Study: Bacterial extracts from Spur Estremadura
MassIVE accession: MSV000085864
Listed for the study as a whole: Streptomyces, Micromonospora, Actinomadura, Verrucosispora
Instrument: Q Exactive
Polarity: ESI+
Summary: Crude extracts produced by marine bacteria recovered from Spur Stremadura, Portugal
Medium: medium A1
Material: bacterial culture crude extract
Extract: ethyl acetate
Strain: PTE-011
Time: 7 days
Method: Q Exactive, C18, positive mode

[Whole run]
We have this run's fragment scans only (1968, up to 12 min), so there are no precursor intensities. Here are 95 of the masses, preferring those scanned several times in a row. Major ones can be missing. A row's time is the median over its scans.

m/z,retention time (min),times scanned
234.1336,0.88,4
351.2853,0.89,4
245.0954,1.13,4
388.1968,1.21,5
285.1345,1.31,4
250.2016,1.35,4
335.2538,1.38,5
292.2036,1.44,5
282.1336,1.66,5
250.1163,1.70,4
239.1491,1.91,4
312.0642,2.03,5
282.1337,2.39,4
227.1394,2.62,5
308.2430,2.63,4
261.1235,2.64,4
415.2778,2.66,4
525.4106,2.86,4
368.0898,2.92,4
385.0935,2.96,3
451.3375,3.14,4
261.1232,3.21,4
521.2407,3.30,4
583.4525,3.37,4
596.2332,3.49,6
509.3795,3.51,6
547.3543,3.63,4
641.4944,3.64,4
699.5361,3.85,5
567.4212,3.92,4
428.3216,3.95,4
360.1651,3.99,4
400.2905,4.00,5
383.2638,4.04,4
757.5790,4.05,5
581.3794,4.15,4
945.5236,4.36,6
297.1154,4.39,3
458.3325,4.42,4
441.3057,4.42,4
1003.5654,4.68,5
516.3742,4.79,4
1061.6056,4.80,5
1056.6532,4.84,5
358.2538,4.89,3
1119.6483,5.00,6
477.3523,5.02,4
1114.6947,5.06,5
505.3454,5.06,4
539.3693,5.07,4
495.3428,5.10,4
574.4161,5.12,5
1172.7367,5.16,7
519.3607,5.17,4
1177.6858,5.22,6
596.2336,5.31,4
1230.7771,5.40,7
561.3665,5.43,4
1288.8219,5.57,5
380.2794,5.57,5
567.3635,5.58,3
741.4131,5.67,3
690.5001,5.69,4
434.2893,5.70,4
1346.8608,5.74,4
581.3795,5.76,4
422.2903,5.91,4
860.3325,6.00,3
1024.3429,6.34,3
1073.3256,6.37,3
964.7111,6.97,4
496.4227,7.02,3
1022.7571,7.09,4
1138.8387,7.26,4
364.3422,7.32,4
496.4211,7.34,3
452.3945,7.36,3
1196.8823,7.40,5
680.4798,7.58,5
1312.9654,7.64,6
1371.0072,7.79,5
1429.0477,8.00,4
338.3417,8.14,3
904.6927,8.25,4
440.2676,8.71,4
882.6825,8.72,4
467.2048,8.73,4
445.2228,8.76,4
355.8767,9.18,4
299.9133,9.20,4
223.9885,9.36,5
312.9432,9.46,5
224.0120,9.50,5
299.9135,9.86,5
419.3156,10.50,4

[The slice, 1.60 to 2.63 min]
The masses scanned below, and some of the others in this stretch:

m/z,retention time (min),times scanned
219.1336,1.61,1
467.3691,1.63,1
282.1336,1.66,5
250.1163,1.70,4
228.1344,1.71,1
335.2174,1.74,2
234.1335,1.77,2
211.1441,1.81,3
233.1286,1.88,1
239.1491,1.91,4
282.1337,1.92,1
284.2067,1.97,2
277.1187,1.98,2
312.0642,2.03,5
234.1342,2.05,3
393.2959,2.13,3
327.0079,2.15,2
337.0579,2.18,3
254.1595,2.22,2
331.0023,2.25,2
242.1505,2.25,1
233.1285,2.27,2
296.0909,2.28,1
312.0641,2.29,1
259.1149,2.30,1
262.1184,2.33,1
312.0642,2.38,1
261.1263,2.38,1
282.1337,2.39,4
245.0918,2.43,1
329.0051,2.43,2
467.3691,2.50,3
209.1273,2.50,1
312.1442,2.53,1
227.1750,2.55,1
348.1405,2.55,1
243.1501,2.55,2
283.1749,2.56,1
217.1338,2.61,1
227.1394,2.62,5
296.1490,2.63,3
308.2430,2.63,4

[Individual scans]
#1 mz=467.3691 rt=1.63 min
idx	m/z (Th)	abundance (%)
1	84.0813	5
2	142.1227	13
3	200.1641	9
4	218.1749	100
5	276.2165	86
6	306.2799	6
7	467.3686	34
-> Ion formula probably C23H51N2O7+.
Annotated peaks: m/z 467.3686 C23H51N2O7+ precursor; m/z 306.2799 C20H36NO+; m/z 276.2165 C14H30NO4+ (loss of C9H21NO3); m/z 218.1749 C11H24NO3+; m/z 200.1641 C11H22NO2+; m/z 142.1227 C8H16NO+; m/z 84.0813 C5H10N+

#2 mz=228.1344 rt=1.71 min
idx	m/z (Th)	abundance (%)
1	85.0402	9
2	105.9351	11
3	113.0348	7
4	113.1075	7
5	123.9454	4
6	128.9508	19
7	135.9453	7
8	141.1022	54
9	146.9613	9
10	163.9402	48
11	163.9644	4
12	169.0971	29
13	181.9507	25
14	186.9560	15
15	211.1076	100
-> C10H18N3O3+; most likely C10H17N3O3 as [M+H]+. No structure assigned.
Annotated peaks: m/z 211.1076 C10H15N2O3+ (loss of NH3); m/z 169.0971 C8H13N2O2+ (loss of C2H5NO); m/z 141.1022 C7H13N2O+ (loss of C3H5NO2); m/z 113.1075 C6H13N2+ (loss of C4H5NO3); m/z 113.0348 C4H5N2O2+ (loss of C6H13NO); m/z 85.0402 C3H5N2O+ (loss of C7H13NO2)
Chance of each structure for C10H17N3O3 [M+H]+: 22% CC(C)CC1NC(=O)C(CC(N)=O)NC1=O; 9% Cordycedipeptide A, CCC(C)C1NC(=O)C(CC(N)=O)NC1=O; 69% none of these

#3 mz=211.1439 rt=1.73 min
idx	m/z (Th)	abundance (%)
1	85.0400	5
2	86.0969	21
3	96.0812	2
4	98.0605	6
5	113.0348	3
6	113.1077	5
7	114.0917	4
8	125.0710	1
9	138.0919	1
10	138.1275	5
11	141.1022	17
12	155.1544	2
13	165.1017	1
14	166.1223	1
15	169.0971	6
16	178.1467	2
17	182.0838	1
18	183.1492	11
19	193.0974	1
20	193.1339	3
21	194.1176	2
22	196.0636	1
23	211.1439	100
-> C11H19N2O2+; most likely C11H18N2O2 as [M+H]+. No structure assigned. Likely class: Carboxylic acids and derivatives.
Annotated peaks: m/z 211.1439 C11H19N2O2+ precursor; m/z 194.1176 C11H16NO2+ (loss of NH3); m/z 193.1339 C11H17N2O+ (loss of H2O); m/z 183.1492 C10H19N2O+ (loss of CO); m/z 169.0971 C8H13N2O2+ (loss of C3H6); m/z 166.1223 C10H16NO+ (loss of CH3NO); m/z 165.1017 C9H13N2O+ (loss of C2H6O); m/z 155.1544 C9H19N2+ (loss of C2O2); m/z 141.1022 C7H13N2O+ (loss of C4H6O); m/z 138.1275 C9H16N+ (loss of C2H3NO2); m/z 138.0919 C8H12NO+ (loss of C3H7NO); m/z 125.0710 C6H9N2O+ (loss of C5H10O); m/z 114.0917 C6H12NO+ (loss of C5H7NO); m/z 113.1077 C6H13N2+ (loss of C5H6O2); m/z 113.0348 C4H5N2O2+ (loss of C7H14); m/z 98.0605 C5H8NO+ (loss of C6H11NO); m/z 96.0812 C6H10N+ (loss of C5H9NO2); m/z 86.0969 C5H12N+ (loss of C6H7NO2); m/z 85.0400 C3H5N2O+ (loss of C8H14O)
Chance of each structure for C11H18N2O2 [M+H]+: 22% Cyclo(proline-leucine), CC(C)CC1NC(=O)C2CCCN2C1=O; 78% none of these

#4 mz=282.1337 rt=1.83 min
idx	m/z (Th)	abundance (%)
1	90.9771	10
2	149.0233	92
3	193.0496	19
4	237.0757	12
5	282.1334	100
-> Ion formula probably C14H20NO5+.
Annotated peaks: m/z 282.1334 C14H20NO5+ precursor; m/z 237.0757 C12H13O5+ (loss of C2H7N); m/z 193.0496 C10H9O4+ (loss of C4H11NO); m/z 149.0233 C8H5O3+ (loss of C6H15NO2)

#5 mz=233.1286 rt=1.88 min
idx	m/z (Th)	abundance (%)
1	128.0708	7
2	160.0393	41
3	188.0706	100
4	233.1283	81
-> C13H17N2O2+; most likely C13H16N2O2 as [M+H]+. No structure assigned.
Annotated peaks: m/z 233.1283 C13H17N2O2+ precursor; m/z 188.0706 C11H10NO2+ (loss of C2H7N); m/z 160.0393 C9H6NO2+ (loss of C4H11N); m/z 128.0708 C6H10NO2+ (loss of C7H7N)
Chance of each structure for C13H16N2O2 [M+H]+: 48% 2-[3-(dimethylamino)propyl]isoindole-1,3-dione, CN(C)CCCN1C(=O)c2ccccc2C1=O; 9% 2-[3-(ethylamino)propyl]isoindole-1,3-dione, CCNCCCN1C(=O)c2ccccc2C1=O; 43% none of these

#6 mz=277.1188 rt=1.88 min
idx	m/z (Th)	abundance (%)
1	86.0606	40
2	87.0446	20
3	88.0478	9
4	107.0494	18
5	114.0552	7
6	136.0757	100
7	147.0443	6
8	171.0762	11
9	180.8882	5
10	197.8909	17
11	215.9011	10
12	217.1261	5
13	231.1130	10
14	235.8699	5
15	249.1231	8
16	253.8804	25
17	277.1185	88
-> [M+H]+ of C14H16N2O4; a weak lead is cyclo(3-Hydroxy-Pro-Tyr), O=C1NC(Cc2ccc(O)cc2)C(=O)N2CC(O)CC12 or something close to it.
Annotated peaks: m/z 277.1185 C14H17N2O4+ precursor; m/z 249.1231 C13H17N2O3+ (loss of CO); m/z 231.1130 C13H15N2O2+ (loss of CH2O2); m/z 171.0762 C7H11N2O3+ (loss of C7H6O); m/z 147.0443 C9H7O2+ (loss of C5H10N2O2); m/z 136.0757 C8H10NO+ (loss of C6H7NO3); m/z 114.0552 C5H8NO2+ (loss of C9H9NO2); m/z 107.0494 C7H7O+ (loss of C7H10N2O3); m/z 87.0446 C4H7O2+ (loss of C10H10N2O2); m/z 86.0606 C4H8NO+ (loss of C10H9NO3)

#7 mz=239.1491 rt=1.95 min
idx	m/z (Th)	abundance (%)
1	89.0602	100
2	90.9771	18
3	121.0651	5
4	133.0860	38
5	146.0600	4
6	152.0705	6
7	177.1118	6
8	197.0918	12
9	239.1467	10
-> The ion is C10H23O6+. Likely class: Organooxygen compounds. Possibly formed in the source.
Annotated peaks: m/z 239.1467 C10H23O6+ precursor; m/z 177.1118 C8H17O4+ (loss of C2H6O2); m/z 133.0860 C6H13O3+ (loss of C4H10O3); m/z 121.0651 C8H9O+; m/z 89.0602 C4H9O2+ (loss of C6H14O4)

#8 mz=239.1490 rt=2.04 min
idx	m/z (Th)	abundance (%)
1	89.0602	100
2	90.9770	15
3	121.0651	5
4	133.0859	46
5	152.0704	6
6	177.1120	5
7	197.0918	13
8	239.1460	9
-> The ion is C10H23O6+. Likely class: Organooxygen compounds. Possibly formed in the source.
Annotated peaks: m/z 177.1120 C8H17O4+ (loss of C2H6O2); m/z 133.0859 C6H13O3+ (loss of C4H10O3); m/z 121.0651 C8H9O+; m/z 89.0602 C4H9O2+ (loss of C6H14O4)

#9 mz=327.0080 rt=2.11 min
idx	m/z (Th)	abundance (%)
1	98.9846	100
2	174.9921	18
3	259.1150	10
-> Ion formula probably C9H19Cl3O4P+.

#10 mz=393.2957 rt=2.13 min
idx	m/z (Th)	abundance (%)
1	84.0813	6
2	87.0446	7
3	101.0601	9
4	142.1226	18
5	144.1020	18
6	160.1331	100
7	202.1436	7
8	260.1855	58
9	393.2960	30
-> Formula C19H40N2O6 ([M+H]+), rings plus double bonds: 1. No structure assigned.
Annotated peaks: m/z 393.2960 C19H41N2O6+ precursor; m/z 260.1855 C13H26NO4+ (loss of C6H15NO2); m/z 202.1436 C10H20NO3+ (loss of C9H21NO3); m/z 160.1331 C8H18NO2+; m/z 144.1020 C7H14NO2+; m/z 142.1226 C8H16NO+; m/z 101.0601 C5H9O2+; m/z 87.0446 C4H7O2+; m/z 84.0813 C5H10N+

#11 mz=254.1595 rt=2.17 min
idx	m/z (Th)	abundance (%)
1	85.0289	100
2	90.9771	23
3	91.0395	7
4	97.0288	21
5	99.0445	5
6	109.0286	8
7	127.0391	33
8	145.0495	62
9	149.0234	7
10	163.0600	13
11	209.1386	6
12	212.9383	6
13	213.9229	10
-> C10H24NO6+; most likely C10H20O6 as [M+NH4]+. No structure assigned.
Annotated peaks: m/z 209.1386 C9H21O5+ (loss of CH3NO); m/z 127.0391 C6H7O3+; m/z 109.0286 C6H5O2+; m/z 99.0445 C5H7O2+; m/z 97.0288 C5H5O2+; m/z 91.0395 C3H7O3+ (loss of C7H17NO3); m/z 85.0289 C4H5O2+
Chance of each structure for C10H20O6 [M+NH4]+: 15% Butyl-a-glucopyranoside, CCCCOC1OC(CO)C(O)C(O)C1O; 9% 2-butan-2-yloxy-6-(hydroxymethyl)oxane-3,4,5-triol, CCC(C)OC1OC(CO)C(O)C(O)C1O; 7% 2-(hydroxymethyl)-6-(2-methylpropoxy)oxane-3,4,5-triol, CC(C)COC1OC(CO)C(O)C(O)C1O; 3% n-butyl-beta-d-fructopyranoside, CCCCOC1(CO)OCC(O)C(O)C1O; 66% none of these

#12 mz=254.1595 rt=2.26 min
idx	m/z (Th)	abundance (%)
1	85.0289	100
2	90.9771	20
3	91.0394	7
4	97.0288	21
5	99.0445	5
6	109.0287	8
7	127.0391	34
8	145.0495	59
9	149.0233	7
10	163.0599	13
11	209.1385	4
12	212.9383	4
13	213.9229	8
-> C10H24NO6+; most likely C10H20O6 as [M+NH4]+. No structure assigned.
Annotated peaks: m/z 209.1385 C9H21O5+ (loss of CH3NO); m/z 127.0391 C6H7O3+; m/z 109.0287 C6H5O2+; m/z 99.0445 C5H7O2+; m/z 97.0288 C5H5O2+; m/z 91.0394 C3H7O3+ (loss of C7H17NO3); m/z 85.0289 C4H5O2+
Chance of each structure for C10H20O6 [M+NH4]+: 15% Butyl-a-glucopyranoside, CCCCOC1OC(CO)C(O)C(O)C1O; 9% 2-butan-2-yloxy-6-(hydroxymethyl)oxane-3,4,5-triol, CCC(C)OC1OC(CO)C(O)C(O)C1O; 7% 2-(hydroxymethyl)-6-(2-methylpropoxy)oxane-3,4,5-triol, CC(C)COC1OC(CO)C(O)C(O)C1O; 3% n-butyl-beta-d-fructopyranoside, CCCCOC1(CO)OCC(O)C(O)C1O; 66% none of these

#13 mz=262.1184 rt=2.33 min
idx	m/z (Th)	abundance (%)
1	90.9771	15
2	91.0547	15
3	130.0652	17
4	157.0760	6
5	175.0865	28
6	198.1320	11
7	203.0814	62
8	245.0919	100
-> The ion is C13H16N3O3+.
Annotated peaks: m/z 245.0919 C13H13N2O3+ (loss of NH3); m/z 203.0814 C11H11N2O2+ (loss of C2H5NO); m/z 175.0865 C10H11N2O+ (loss of C3H5NO2); m/z 157.0760 C10H9N2+ (loss of C3H7NO3); m/z 130.0652 C9H8N+ (loss of C4H8N2O3); m/z 91.0547 C7H7+ (loss of C6H9N3O3)

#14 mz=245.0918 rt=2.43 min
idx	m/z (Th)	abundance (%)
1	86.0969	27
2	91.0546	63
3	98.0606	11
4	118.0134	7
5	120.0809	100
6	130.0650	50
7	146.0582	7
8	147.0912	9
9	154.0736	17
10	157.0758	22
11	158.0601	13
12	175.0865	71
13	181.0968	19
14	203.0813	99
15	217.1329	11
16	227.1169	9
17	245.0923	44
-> Ion formula probably C13H13N2O3+.
Annotated peaks: m/z 245.0923 C13H13N2O3+ precursor; m/z 203.0813 C11H11N2O2+ (loss of C2H2O); m/z 175.0865 C10H11N2O+ (loss of C3H2O2); m/z 158.0601 C10H8NO+ (loss of C3H5NO2); m/z 157.0758 C10H9N2+ (loss of C3H4O3); m/z 154.0736 C7H10N2O2+•; m/z 147.0912 C9H11N2+ (loss of C4H2O3); m/z 130.0650 C9H8N+ (loss of C4H5NO3); m/z 120.0809 C8H10N+ (loss of C5H3NO3); m/z 98.0606 C5H8NO+ (loss of C8H5NO2); m/z 91.0546 C7H7+ (loss of C6H6N2O3)
Chance of each structure: 25% O=C(O)CC1NC(=O)C(Cc2ccccc2)NC1=O as [M+H-H2O]+; 4% 1-acetyl-3-benzylidenepiperazine-2,5-dione, CC(=O)N1CC(=O)NC(=Cc2ccccc2)C1=O as [M+H]+; 71% none of these

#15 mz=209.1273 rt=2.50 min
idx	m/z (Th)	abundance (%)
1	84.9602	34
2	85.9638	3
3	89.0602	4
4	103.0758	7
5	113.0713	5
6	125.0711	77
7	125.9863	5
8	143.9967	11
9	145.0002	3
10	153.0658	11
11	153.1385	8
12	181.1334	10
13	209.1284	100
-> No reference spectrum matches. No confident formula. Neutral losses: CO to 181.1334, C4H8 to 153.0658. Fragments with one fitting formula: 153.1385 C9H17N2+, 125.0711 C6H9N2O+, 113.0713 C5H9N2O+, 103.0758 C5H11O2+, 89.0602 C4H9O2+.

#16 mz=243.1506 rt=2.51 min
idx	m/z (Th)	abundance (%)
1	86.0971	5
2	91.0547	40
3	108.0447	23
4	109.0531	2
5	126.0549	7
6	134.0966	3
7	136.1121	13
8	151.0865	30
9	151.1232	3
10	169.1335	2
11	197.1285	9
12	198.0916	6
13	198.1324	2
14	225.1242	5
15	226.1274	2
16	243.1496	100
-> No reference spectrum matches. No confident formula. Fragments with one fitting formula: 151.1232 C9H15N2+, 136.1121 C9H14N+, 134.0966 C9H12N+, 108.0447 C6H6NO+, 91.0547 C7H7+. Often a marker: 91.0547 (benzyl or tropylium); isomers are possible.

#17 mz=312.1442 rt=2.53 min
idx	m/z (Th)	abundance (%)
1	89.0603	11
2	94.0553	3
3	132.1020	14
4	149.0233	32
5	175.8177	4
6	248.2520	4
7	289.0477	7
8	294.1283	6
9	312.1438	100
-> Ion formula probably C15H22NO6+.
Annotated peaks: m/z 312.1438 C15H22NO6+ precursor; m/z 149.0233 C8H5O3+ (loss of C7H17NO3); m/z 132.1020 C6H14NO2+ (loss of C9H8O4); m/z 89.0603 C4H9O2+

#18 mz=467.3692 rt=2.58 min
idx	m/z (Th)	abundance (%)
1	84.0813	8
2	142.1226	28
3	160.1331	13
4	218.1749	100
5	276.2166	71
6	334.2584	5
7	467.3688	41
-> Ion formula probably C23H51N2O7+.
Annotated peaks: m/z 467.3688 C23H51N2O7+ precursor; m/z 334.2584 C17H36NO5+ (loss of C6H15NO2); m/z 276.2166 C14H30NO4+ (loss of C9H21NO3); m/z 218.1749 C11H24NO3+; m/z 160.1331 C8H18NO2+; m/z 142.1226 C8H16NO+; m/z 84.0813 C5H10N+

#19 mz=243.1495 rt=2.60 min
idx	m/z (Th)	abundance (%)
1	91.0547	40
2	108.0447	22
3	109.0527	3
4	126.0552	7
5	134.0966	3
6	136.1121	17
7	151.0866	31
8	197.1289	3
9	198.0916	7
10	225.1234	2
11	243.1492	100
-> Ion formula probably C15H19N2O+. A better scan would help confirm this.
Annotated peaks: m/z 243.1492 C15H19N2O+ precursor; m/z 198.0916 C13H12NO+ (loss of C2H7N); m/z 151.0866 C8H11N2O+ (loss of C7H8); m/z 136.1121 C9H14N+ (loss of C6H5NO); m/z 134.0966 C9H12N+ (loss of C6H7NO); m/z 108.0447 C6H6NO+ (loss of C9H13N); m/z 91.0547 C7H7+ (loss of C8H12N2O)
Chance of each structure for C15H18N2O [M+H]+: 12% Huperzine A, CC=C1C2C=C(C)CC1(N)c1ccc(O)nc1C2; 88% none of these

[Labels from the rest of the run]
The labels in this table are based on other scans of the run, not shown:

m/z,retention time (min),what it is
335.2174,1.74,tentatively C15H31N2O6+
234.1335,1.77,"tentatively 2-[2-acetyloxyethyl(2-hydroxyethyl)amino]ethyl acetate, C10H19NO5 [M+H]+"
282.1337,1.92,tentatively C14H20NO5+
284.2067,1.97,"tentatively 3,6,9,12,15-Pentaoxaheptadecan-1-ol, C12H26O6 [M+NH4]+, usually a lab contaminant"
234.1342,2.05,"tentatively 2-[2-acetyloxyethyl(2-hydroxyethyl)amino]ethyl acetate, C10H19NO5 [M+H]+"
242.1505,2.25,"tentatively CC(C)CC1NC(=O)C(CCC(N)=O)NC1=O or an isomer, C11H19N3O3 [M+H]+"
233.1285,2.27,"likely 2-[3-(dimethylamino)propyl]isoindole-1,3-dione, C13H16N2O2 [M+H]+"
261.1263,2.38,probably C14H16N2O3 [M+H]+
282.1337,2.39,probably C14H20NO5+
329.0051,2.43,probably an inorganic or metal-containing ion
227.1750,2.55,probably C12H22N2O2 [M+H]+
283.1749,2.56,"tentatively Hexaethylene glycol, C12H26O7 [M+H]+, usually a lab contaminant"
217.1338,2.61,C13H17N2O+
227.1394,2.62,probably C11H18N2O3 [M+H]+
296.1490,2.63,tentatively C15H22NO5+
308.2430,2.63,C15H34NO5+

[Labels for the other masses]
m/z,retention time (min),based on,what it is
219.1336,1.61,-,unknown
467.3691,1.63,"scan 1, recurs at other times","tentatively C23H51N2O7+ (perhaps background, or a peak's tail)"
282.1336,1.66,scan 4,tentatively C14H20NO5+
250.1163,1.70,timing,probably [M+Na]+ of the molecule that gives 228.1344 (C10H17N3O3)
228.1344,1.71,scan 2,probably C10H17N3O3 [M+H]+
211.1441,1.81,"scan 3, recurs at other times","probably C11H18N2O2 [M+H]+ (perhaps background, or a peak's tail)"
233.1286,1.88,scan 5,probably C13H16N2O2 [M+H]+
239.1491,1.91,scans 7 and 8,C10H23O6+
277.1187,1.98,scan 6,"tentatively cyclo(3-Hydroxy-Pro-Tyr) or an isomer, C14H16N2O4 [M+H]+"
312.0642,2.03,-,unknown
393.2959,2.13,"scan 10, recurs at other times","probably C19H40N2O6 [M+H]+ (perhaps background, or a peak's tail)"
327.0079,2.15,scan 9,tentatively C9H19Cl3O4P+
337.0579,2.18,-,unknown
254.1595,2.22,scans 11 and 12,probably C10H20O6 [M+NH4]+
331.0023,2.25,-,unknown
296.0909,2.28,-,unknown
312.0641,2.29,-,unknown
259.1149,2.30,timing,probably [M+Na]+ of the molecule that gives 254.1595 (C10H20O6)
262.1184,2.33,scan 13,C13H16N3O3+
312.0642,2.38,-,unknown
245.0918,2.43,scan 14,tentatively C13H13N2O3+
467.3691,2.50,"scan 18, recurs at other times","tentatively C23H51N2O7+ (perhaps background, or a peak's tail)"
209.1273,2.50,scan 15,unknown
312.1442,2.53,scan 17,tentatively C15H22NO6+
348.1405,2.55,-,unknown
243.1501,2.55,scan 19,tentatively C15H19N2O+

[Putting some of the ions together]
- At 1.71 min, 2 masses probably come from one molecule, C10H17N3O3: 228.1344 [M+H]+ and 250.1163 [M+Na]+.
- At 2.22 min, 2 masses probably come from one molecule, C10H20O6: 254.1595 [M+NH4]+ and 259.1149 [M+Na]+.